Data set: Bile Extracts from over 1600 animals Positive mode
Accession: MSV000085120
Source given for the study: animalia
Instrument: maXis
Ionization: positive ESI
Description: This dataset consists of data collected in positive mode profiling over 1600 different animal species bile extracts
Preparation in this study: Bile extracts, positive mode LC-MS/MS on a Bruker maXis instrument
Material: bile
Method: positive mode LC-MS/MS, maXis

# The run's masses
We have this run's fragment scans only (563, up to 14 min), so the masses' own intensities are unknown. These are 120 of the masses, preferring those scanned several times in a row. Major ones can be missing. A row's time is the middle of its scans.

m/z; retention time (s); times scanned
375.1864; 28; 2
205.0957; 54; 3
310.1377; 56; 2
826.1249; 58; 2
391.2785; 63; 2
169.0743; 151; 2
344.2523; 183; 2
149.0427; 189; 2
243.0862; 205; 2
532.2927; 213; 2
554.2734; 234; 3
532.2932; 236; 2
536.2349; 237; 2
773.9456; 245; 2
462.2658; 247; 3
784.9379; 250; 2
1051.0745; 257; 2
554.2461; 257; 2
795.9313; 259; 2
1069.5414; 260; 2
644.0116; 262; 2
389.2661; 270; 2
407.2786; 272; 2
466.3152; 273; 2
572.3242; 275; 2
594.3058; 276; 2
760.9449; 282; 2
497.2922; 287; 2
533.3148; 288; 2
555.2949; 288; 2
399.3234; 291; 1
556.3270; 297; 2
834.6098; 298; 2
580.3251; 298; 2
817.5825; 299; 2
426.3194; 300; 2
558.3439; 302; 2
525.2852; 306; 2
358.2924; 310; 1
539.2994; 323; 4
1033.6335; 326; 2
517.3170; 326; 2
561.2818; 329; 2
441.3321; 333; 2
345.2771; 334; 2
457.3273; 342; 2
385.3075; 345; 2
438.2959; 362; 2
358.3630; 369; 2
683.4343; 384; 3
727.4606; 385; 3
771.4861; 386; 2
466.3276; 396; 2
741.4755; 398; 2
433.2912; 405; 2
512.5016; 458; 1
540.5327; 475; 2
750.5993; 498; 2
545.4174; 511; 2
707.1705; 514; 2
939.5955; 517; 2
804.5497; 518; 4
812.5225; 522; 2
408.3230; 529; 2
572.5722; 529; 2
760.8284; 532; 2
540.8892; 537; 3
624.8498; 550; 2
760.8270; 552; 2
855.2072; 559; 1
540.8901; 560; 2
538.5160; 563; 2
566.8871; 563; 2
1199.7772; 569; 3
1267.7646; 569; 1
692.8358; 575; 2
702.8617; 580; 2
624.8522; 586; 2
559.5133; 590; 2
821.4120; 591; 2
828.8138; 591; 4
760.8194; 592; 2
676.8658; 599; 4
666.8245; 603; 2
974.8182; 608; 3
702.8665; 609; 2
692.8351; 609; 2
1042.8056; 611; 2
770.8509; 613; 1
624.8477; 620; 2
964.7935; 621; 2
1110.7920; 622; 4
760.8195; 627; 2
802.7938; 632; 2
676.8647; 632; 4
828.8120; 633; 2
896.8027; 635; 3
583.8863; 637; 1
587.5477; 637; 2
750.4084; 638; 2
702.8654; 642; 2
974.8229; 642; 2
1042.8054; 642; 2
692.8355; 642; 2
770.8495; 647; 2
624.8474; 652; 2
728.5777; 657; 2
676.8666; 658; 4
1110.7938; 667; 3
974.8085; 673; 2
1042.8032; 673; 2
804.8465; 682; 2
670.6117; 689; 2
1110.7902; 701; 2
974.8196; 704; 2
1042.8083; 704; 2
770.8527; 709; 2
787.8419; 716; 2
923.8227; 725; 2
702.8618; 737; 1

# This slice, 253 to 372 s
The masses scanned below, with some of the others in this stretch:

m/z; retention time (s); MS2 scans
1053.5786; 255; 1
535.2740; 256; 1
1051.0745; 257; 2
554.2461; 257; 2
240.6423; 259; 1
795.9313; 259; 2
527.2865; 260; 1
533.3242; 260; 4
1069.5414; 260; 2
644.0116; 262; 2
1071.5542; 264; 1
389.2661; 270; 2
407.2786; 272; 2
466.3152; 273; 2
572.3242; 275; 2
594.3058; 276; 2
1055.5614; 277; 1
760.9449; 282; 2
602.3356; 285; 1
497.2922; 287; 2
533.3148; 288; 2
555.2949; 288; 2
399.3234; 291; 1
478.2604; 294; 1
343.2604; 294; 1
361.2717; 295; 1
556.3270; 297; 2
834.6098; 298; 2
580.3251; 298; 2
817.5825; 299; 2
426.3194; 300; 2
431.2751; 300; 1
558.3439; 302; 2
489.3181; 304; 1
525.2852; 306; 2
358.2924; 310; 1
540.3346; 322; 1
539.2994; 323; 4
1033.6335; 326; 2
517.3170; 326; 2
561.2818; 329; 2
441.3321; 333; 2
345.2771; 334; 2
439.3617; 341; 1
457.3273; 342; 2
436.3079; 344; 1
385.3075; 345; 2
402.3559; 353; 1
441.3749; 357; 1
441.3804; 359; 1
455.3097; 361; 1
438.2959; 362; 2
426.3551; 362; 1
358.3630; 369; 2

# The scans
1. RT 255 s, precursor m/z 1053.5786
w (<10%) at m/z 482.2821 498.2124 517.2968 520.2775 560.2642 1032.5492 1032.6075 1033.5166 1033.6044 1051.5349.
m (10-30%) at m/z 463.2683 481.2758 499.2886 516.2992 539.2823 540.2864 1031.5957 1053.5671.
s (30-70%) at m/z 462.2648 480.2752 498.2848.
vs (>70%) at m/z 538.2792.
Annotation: Composition C52H90N2NaO14S2+; not identified further.

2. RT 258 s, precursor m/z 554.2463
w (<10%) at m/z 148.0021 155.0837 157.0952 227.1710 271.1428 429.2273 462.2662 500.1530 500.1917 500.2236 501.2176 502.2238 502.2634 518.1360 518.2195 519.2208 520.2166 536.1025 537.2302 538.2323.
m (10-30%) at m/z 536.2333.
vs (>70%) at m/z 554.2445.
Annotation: Best ion formula, uncertain: C29H36N3O8+. This scan alone may not settle the call. (p = 0.75).
Peaks:
554.2445: precursor
536.2333: C29H34N3O7+ (loss of H2O)
518.2195: C29H32N3O6+ (loss of 2 H2O)
501.2176: C26H33N2O8+ (loss of C3H3N)
500.2236: C27H34NO8+ (loss of C2H2N2)
271.1428: C16H19N2O2+
157.0952: C7H13N2O2+
155.0837: C12H11+

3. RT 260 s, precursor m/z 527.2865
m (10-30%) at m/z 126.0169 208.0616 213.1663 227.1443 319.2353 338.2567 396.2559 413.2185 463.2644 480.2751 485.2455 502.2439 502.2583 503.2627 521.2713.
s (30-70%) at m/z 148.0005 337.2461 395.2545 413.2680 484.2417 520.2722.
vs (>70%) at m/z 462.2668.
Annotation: Best ion formula, uncertain: C27H43O10+. This scan alone may not settle the call. Much of the strong signal is not assigned to this ion.

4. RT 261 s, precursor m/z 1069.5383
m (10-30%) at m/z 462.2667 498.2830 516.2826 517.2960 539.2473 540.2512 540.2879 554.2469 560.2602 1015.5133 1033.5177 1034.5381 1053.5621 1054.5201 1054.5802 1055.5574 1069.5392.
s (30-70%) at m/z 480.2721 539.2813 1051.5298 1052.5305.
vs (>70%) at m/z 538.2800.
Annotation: Composition C52H90KN2O14S2+; not identified further. This ion alone may not settle the call. Much of the strong signal is not assigned to this ion.

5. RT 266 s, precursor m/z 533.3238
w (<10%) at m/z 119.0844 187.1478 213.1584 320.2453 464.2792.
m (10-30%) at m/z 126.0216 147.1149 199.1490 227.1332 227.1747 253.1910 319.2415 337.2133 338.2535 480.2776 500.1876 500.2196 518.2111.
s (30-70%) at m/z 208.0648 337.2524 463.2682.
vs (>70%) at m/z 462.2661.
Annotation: Taurocholic acid, CC(CCC(=O)NCCS(=O)(=O)O)C1CCC2C3C(O)CC4CC(O)CCC4(C)C3CC(O)C12C or a close isomer (C26H45NO7S, [M+NH4]+). (p = 0.93).
Ranked candidates for C26H45NO7S [M+NH4]+:
Taurocholic acid, CC(CCC(=O)NCCS(=O)(=O)O)C1CCC2C3C(O)CC4CC(O)CCC4(C)C3CC(O)C12C, p=0.48
CC(CCC(=O)NCCS(=O)(=O)O)C1CCC2C3(O)CCC4CC(O)CCC4(C)C3CC(O)C12C, p=0.15
CC(CCC(=O)NCCS(=O)(=O)O)C1C(O)CC2C3C(O)CC4CC(O)CCC4(C)C3CCC21C, p=0.08
CC1CC(O)CC2CC(O)C3C(CC(O)C4(C)C(C(C)CCC(=O)NCCS(=O)(=O)O)CCC34)C12, p=0.04
CC(CCC(=O)NCCS(=O)(=O)O)C1CCC2(O)C3C(O)CC4CC(O)CCC4(C)C3CCC12C, p=0.03
not listed, p=0.22
Peaks:
480.2776: C26H42NO5S+ (loss of 2 H2O + NH3)
462.2661: C26H40NO4S+
227.1747: C12H23N2O2+
213.1584: C11H21N2O2+
199.1490: C12H23S+
187.1478: C14H19+
147.1149: C11H15+
126.0216: C2H8NO3S+
119.0844: C9H11+

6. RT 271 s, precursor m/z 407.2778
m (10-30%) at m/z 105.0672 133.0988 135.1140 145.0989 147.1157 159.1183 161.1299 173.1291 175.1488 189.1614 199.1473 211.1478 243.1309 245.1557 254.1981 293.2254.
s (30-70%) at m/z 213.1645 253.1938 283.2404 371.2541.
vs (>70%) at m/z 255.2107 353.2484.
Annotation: Composition C24H39O5+; not identified further. (p = 0.97). Likely class: Steroids and steroid derivatives.
Peaks:
371.2541: C24H35O3+ (loss of 2 H2O)
353.2484: C24H33O2+ (loss of 3 H2O)
293.2254: C22H29+
283.2404: C21H31+
255.2107: C19H27+
211.1478: C16H19+
199.1473: C15H19+
189.1614: C14H21+
161.1299: C12H17+
147.1157: C11H15+
145.0989: C11H13+
133.0988: C10H13+

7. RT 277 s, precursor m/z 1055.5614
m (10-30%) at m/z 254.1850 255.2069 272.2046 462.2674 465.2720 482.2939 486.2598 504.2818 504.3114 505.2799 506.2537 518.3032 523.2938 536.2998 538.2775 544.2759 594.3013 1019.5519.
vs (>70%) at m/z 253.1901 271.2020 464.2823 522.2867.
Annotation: Best ion formula, uncertain: C52H90N2NaO14S2+. What was isolated is the M+2 isotope of that ion. (p = 0.55)

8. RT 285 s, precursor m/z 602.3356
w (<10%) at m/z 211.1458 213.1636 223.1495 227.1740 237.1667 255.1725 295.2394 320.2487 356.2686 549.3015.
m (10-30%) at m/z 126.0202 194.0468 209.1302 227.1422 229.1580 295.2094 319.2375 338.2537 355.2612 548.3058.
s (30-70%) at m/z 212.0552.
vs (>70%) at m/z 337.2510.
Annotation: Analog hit: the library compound | CC(CCC(=O)NC(CS(=O)(=O)O)C(=O)O)C1CCC2C3C(O)CC4CC(O)CCC4(C)C3CC(O)C12C | [M+H]+ | delta +42.0470 | +C3H6. (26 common, 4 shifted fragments) Likely C30H51NO9S, observed as [M+H]+. The scaffold is a hypothesis.
Peaks:
549.3015: C27H49O9S+ (loss of C3H3N)
337.2510: C21H37OS+
319.2375: C24H31+
295.2394: C22H31+
255.1725: C18H23O+
227.1422: C16H19O+
223.1495: C14H23S+
211.1458: C16H19+
209.1302: C16H17+

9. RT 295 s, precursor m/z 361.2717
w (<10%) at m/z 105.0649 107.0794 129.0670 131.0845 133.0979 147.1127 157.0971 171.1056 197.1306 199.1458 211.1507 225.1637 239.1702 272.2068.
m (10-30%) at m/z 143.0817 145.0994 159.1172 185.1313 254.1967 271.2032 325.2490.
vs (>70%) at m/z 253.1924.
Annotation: Best ion formula, uncertain: C23H37O3+. Much of the strong signal is not assigned to this ion.

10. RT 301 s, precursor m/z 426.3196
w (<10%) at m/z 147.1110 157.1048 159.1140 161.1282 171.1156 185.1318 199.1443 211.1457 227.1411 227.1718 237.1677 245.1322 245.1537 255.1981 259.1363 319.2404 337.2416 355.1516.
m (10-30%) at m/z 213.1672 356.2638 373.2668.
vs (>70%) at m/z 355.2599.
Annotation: Likely cholic acid, CC(CCC(=O)O)C1CCC2C3C(O)CC4CC(O)CCC4(C)C3CC(O)C12C or a close isomer (C24H40O5, [M+NH4]+). (p = 0.89).
Ranked candidates for C24H40O5 [M+NH4]+:
cholic acid, CC(CCC(=O)O)C1CCC2C3C(O)CC4CC(O)CCC4(C)C3CC(O)C12C, p=0.28
1beta,3alpha,7alpha-Trihydroxy-5beta-cholan-24-oic Acid, CC(CCC(=O)O)C1CCC2C3C(O)CC4CC(O)CC(O)C4(C)C3CCC12C, p=0.05
not listed, p=0.67
Peaks:
355.2599: C24H35O2+
237.1677: C11H25O5+
227.1411: C16H19O+
211.1457: C16H19+
185.1318: C14H17+
171.1156: C13H15+
159.1140: C12H15+

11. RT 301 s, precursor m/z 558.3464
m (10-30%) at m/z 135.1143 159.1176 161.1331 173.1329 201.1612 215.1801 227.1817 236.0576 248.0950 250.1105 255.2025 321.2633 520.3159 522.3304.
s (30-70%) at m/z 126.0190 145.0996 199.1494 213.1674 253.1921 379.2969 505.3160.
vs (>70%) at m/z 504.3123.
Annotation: C29H52NO7S+; most likely C29H51NO7S as [M+H]+. No structure assigned. (p = 0.82). Likely class: Steroids and steroid derivatives.
Ranked candidates for C29H51NO7S [M+H]+:
CC(CCCC(C)C1CCC2C3C(O)CC4CC(O)CCC4(C)C3CC(O)C12C)C(=O)NCCS(=O)(=O)O, p=0.40
CC(CCCC(C)C1CCC2C3C(O)CC4CC(O)CC(O)C4(C)C3CCC12C)C(=O)NCCS(=O)(=O)O, p=0.06
not listed, p=0.54
Peaks:
504.3123: C29H46NO4S+ (loss of 3 H2O)
253.1921: C19H25+
250.1105: C10H20NO4S+
248.0950: C10H18NO4S+
236.0576: C8H14NO5S+
227.1817: C14H27S+
215.1801: C13H27S+
213.1674: C13H25S+
201.1612: C15H21+
199.1494: C12H23S+
161.1331: C9H21S+
159.1176: C9H19S+
145.0996: C11H13+
135.1143: C10H15+
126.0190: C5H4NO3+

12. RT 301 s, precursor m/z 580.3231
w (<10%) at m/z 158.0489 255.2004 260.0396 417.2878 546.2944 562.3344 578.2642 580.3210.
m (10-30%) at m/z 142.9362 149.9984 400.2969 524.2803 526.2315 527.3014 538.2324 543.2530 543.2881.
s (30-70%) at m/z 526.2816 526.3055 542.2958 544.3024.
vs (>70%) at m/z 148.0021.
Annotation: Elutes with scan 11, and the two masses fit one molecule, C29H51NO7S, as [M+H]+ there and [M+Na]+ here. So this ion is probably C29H51NNaO7S+.

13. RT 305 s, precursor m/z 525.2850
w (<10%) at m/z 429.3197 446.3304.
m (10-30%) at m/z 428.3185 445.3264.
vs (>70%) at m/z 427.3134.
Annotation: Level 3: related to the [M+Na]+ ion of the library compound, CC(CCC(CCO)OS(=O)(=O)O)C1CCC2C3C(O)CC4CC(O)CCC4(C)C3CC(O)C12C, with -O (-15.9949 Da). (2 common, 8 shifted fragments) So [M+Na]+ of C26H46O7S. Most simply one oxygen fewer (a deoxy form), position undetermined. Treat the relationship as a lead only.
Peaks:
445.3264: C26H46NaO4+ (loss of SO3)
427.3134: C26H44NaO3+ (loss of H2O4S)

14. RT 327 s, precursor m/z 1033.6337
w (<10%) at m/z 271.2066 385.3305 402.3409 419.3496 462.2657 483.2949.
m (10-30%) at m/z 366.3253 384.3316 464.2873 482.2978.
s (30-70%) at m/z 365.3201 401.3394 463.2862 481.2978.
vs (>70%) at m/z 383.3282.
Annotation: Best ion formula, uncertain: C54H97O14S2+. (p = 0.57)

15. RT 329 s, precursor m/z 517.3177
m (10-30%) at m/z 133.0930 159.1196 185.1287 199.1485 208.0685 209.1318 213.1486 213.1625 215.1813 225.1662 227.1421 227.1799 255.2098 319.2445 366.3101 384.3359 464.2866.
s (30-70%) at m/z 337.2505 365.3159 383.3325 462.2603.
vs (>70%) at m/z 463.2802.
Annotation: Best ion formula, uncertain: C27H49O7S+. (p = 0.80). Likely class: Steroids and steroid derivatives.
Peaks:
463.2802: C27H43O4S+ (loss of 3 H2O)
383.3325: C24H47OS+
227.1421: C16H19O+
225.1662: C14H25S+
215.1813: C13H27S+
213.1625: C16H21+
213.1486: C12H21O3+
209.1318: C16H17+
159.1196: C9H19S+

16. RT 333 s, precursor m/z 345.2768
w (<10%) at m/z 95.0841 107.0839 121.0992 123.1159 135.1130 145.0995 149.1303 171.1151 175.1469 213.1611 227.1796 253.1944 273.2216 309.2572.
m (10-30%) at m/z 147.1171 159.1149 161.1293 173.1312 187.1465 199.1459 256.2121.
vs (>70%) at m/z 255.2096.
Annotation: Composition C23H37O2+; not identified further. (p = 0.99).
Ranked candidates for C23H36O2 [M+H]+:
CC(=O)C(C)C1CCC2C3CC=C4CC(O)CCC4(C)C3CCC12C, p=0.19
not listed, p=0.81
Peaks:
309.2572: C23H33+ (loss of 2 H2O)
273.2216: C19H29O+ (loss of C4H8O)
255.2096: C19H27+ (loss of C4H10O2)
227.1796: C17H23+
213.1611: C16H21+
199.1459: C15H19+
187.1465: C14H19+
175.1469: C13H19+
173.1312: C13H17+
171.1151: C13H15+
159.1149: C12H15+
149.1303: C11H17+
147.1171: C11H15+
145.0995: C11H13+
123.1159: C9H15+
121.0992: C9H13+
107.0839: C8H11+

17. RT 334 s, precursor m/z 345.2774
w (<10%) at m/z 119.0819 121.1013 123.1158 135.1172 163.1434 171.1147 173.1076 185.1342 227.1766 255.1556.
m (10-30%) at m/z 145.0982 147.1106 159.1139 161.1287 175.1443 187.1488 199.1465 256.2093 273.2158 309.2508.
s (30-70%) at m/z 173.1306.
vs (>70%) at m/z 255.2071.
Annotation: Best ion formula, uncertain: C23H37O2+. This scan alone may not settle the call. (p = 0.84).
Peaks:
255.2071: C19H27+ (loss of C4H10O2)
227.1766: C17H23+
199.1465: C15H19+
173.1306: C13H17+
171.1147: C13H15+
159.1139: C12H15+
135.1172: C10H15+
123.1158: C9H15+
121.1013: C9H13+

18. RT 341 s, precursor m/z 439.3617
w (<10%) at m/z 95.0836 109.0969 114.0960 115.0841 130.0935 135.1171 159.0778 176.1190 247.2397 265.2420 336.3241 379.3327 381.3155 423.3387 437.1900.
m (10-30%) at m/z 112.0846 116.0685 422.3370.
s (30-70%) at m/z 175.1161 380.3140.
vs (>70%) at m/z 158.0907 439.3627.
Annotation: C24H47N4O3+; most likely C24H46N4O3 as [M+H]+. No structure assigned. (p = 0.98).
Peaks:
439.3627: precursor
422.3370: C24H44N3O3+ (loss of NH3)
380.3140: C23H42NO3+ (loss of CH5N3)
379.3327: C23H43N2O2+ (loss of CH4N2O)
336.3241: C22H42NO+
247.2397: C18H31+
175.1161: C6H15N4O2+
158.0907: C6H12N3O2+
135.1171: C10H15+
115.0841: C5H11N2O+
112.0846: C5H10N3+
95.0836: C7H11+

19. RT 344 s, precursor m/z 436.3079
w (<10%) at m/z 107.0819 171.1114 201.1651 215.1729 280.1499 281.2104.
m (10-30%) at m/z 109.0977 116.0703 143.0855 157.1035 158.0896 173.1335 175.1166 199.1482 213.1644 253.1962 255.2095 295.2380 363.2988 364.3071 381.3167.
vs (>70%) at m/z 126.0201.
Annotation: Best ion formula, uncertain: C22H46NO5S+. (p = 0.56).
Ranked candidates for C22H45NO5S [M+H]+:
CCCCCCCCCCCCCCCCCC(O)CC(=O)NCCS(=O)(=O)O (in silico), p=0.12
not listed, p=0.88
Peaks:
213.1644: C13H25S+
201.1651: C12H25S+
173.1335: C10H21S+
157.1035: C9H17S+
143.0855: C11H11+
126.0201: C2H8NO3S+
116.0703: C5H10NO2+

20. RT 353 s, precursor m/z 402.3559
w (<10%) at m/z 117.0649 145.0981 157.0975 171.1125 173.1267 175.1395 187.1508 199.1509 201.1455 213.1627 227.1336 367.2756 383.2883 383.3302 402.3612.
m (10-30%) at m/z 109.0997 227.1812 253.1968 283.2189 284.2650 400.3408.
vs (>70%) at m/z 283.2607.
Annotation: Best ion formula, uncertain: C23H48NO4+. (p = 0.56).
Peaks:
283.2607: C18H35O2+
213.1627: C16H21+
201.1455: C11H21O3+
109.0997: C8H13+

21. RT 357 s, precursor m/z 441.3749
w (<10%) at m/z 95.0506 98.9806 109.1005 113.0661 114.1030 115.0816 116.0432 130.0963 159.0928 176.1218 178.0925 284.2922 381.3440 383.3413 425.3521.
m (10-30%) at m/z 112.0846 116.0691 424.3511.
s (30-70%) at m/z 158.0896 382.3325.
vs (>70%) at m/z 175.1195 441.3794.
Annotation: CCCCCCCCCCCCCCCCCC(=O)NC(CCCN=C(N)N)C(=O)O or a close isomer (C24H48N4O3, [M+H]+). (p = 0.91).
Ranked candidates for C24H48N4O3 [M+H]+:
CCCCCCCCCCCCCCCCCC(=O)NC(CCCN=C(N)N)C(=O)O, p=0.26
not listed, p=0.74
Peaks:
441.3794: precursor
424.3511: C24H46N3O3+ (loss of NH3)
382.3325: C23H44NO3+ (loss of CH5N3)
381.3440: C23H45N2O2+ (loss of CH4N2O)
284.2922: C18H38NO+
158.0896: C6H12N3O2+
130.0963: C5H12N3O+
116.0691: C5H10NO2+
116.0432: C3H6N3O2+
112.0846: C5H10N3+
109.1005: C8H13+

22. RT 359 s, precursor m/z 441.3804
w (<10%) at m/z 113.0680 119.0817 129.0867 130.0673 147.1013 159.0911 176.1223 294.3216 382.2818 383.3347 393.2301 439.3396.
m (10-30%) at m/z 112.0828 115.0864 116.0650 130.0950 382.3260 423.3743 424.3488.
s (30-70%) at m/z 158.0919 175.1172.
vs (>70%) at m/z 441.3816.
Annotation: Likely CCCCCCCCCCCCCCCCCC(=O)NC(CCCN=C(N)N)C(=O)O or a close isomer (C24H48N4O3, [M+H]+). (p = 0.89).
Ranked candidates for C24H48N4O3 [M+H]+:
CCCCCCCCCCCCCCCCCC(=O)NC(CCCN=C(N)N)C(=O)O, p=0.26
not listed, p=0.74
Peaks:
441.3816: precursor
424.3488: C24H46N3O3+ (loss of NH3)
383.3347: C21H43N4O2+ (loss of C3H6O)
382.3260: C23H44NO3+ (loss of CH5N3)
175.1172: C6H15N4O2+
159.0911: C10H11N2+
158.0919: C6H12N3O2+
147.1013: C7H15O3+
130.0950: C5H12N3O+
119.0817: C4H11N2O2+
115.0864: C5H11N2O+

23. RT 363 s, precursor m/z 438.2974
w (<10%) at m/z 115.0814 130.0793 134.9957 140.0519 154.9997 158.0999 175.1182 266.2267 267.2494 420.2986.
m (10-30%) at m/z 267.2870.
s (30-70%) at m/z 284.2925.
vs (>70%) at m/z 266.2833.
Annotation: A weak lead: LPE O-16:1, C21H44NO6P, [M+H]+. This scan alone may not settle the call. (p = 0.56).
Peaks:
284.2925: C18H38NO+
266.2833: C18H36N+

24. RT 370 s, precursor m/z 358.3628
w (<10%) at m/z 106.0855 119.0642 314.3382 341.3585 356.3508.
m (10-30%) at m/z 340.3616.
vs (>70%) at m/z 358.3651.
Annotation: Composition C22H48NO2+; not identified further. This scan alone may not settle the call.

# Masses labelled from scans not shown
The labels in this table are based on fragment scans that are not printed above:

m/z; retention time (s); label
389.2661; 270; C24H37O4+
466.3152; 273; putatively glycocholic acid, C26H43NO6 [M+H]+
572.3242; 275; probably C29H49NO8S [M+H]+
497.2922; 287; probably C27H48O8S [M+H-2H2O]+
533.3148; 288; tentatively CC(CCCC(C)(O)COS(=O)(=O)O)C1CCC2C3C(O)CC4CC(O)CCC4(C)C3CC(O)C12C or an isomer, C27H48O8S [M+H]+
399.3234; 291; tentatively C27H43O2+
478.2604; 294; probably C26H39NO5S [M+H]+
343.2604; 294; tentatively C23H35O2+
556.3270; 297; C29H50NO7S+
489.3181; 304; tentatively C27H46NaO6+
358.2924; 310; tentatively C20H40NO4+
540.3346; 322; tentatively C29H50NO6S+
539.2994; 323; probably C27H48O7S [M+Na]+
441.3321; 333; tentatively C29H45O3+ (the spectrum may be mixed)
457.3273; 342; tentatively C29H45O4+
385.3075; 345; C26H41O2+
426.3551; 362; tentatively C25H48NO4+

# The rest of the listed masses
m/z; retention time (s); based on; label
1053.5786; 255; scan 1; probably C52H90N2NaO14S2+
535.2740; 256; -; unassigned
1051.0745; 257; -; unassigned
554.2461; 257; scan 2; tentatively C29H36N3O8+
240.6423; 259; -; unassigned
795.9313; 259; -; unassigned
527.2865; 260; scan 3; tentatively C27H43O10+ (the spectrum may be mixed)
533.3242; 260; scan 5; Taurocholic acid or an isomer, C26H45NO7S [M+NH4]+
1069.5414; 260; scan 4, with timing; probably [2M+K]+ of the molecule that gives 533.3242 (Taurocholic acid or an isomer)
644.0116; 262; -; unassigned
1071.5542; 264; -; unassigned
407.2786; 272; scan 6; C24H39O5+
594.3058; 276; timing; probably [M+Na]+ of the molecule that gives 572.3242 (C29H49NO8S)
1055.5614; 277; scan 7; perhaps an isotope peak of C52H90N2NaO14S2+
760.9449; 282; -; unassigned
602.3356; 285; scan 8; probably C30H51NO9S [M+H]+
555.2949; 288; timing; probably [M+Na]+ of the molecule that gives 533.3148 (C27H48O8S)
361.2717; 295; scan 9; tentatively C23H37O3+ (the spectrum may be mixed)
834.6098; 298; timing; probably [2M+NH4]+ of the molecule that gives 426.3194 (likely cholic acid or an isomer)
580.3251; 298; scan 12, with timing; probably [M+Na]+ of the molecule that gives 558.3439 (C29H51NO7S)
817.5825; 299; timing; probably [2M+H]+ of the molecule that gives 426.3194 (likely cholic acid or an isomer)
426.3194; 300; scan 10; likely cholic acid or an isomer, C24H40O5 [M+NH4]+
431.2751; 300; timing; probably [M+Na]+ of the molecule that gives 426.3194 (likely cholic acid or an isomer)
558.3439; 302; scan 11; probably C29H51NO7S [M+H]+
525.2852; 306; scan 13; probably C26H46O7S [M+Na]+
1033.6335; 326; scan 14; tentatively C54H97O14S2+
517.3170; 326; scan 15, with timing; probably [M+H]+ of the molecule that gives 539.2994 (C27H48O7S)
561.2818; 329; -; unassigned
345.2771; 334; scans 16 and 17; C23H37O2+
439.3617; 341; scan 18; probably C24H46N4O3 [M+H]+
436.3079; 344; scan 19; tentatively C22H46NO5S+
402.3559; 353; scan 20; tentatively C23H48NO4+
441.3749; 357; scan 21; CCCCCCCCCCCCCCCCCC(=O)NC(CCCN=C(N)N)C(=O)O or an isomer, C24H48N4O3 [M+H]+
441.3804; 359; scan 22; likely CCCCCCCCCCCCCCCCCC(=O)NC(CCCN=C(N)N)C(=O)O or an isomer, C24H48N4O3 [M+H]+
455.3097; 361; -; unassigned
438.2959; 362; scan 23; tentatively LPE O-16:1, C21H44NO6P [M+H]+
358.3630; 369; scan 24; probably C22H48NO2+

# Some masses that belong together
- At 260 s, 2 masses probably come from one molecule, Taurocholic acid or an isomer (C26H45NO7S): 533.3242 [M+NH4]+ and 1069.5414 [2M+K]+.
- At 275 s, 2 masses probably come from one molecule, C29H49NO8S: 572.3242 [M+H]+ and 594.3058 [M+Na]+.
- At 288 s, 2 masses probably come from one molecule, tentatively CC(CCCC(C)(O)COS(=O)(=O)O)C1CCC2C3C(O)CC4CC(O)CCC4(C)C3CC(O)C12C or an isomer (C27H48O8S): 533.3148 [M+H]+ and 555.2949 [M+Na]+.
- At 300 s, 4 masses probably come from one molecule, likely cholic acid or an isomer (C24H40O5): 426.3194 [M+NH4]+, 431.2751 [M+Na]+, 817.5825 [2M+H]+ and 834.6098 [2M+NH4]+.
- At 302 s, 2 masses probably come from one molecule, C29H51NO7S: 558.3439 [M+H]+ and 580.3251 [M+Na]+.
- At 323 s, 2 masses probably come from one molecule, C27H48O7S: 539.2994 [M+Na]+ and 517.3170 [M+H]+.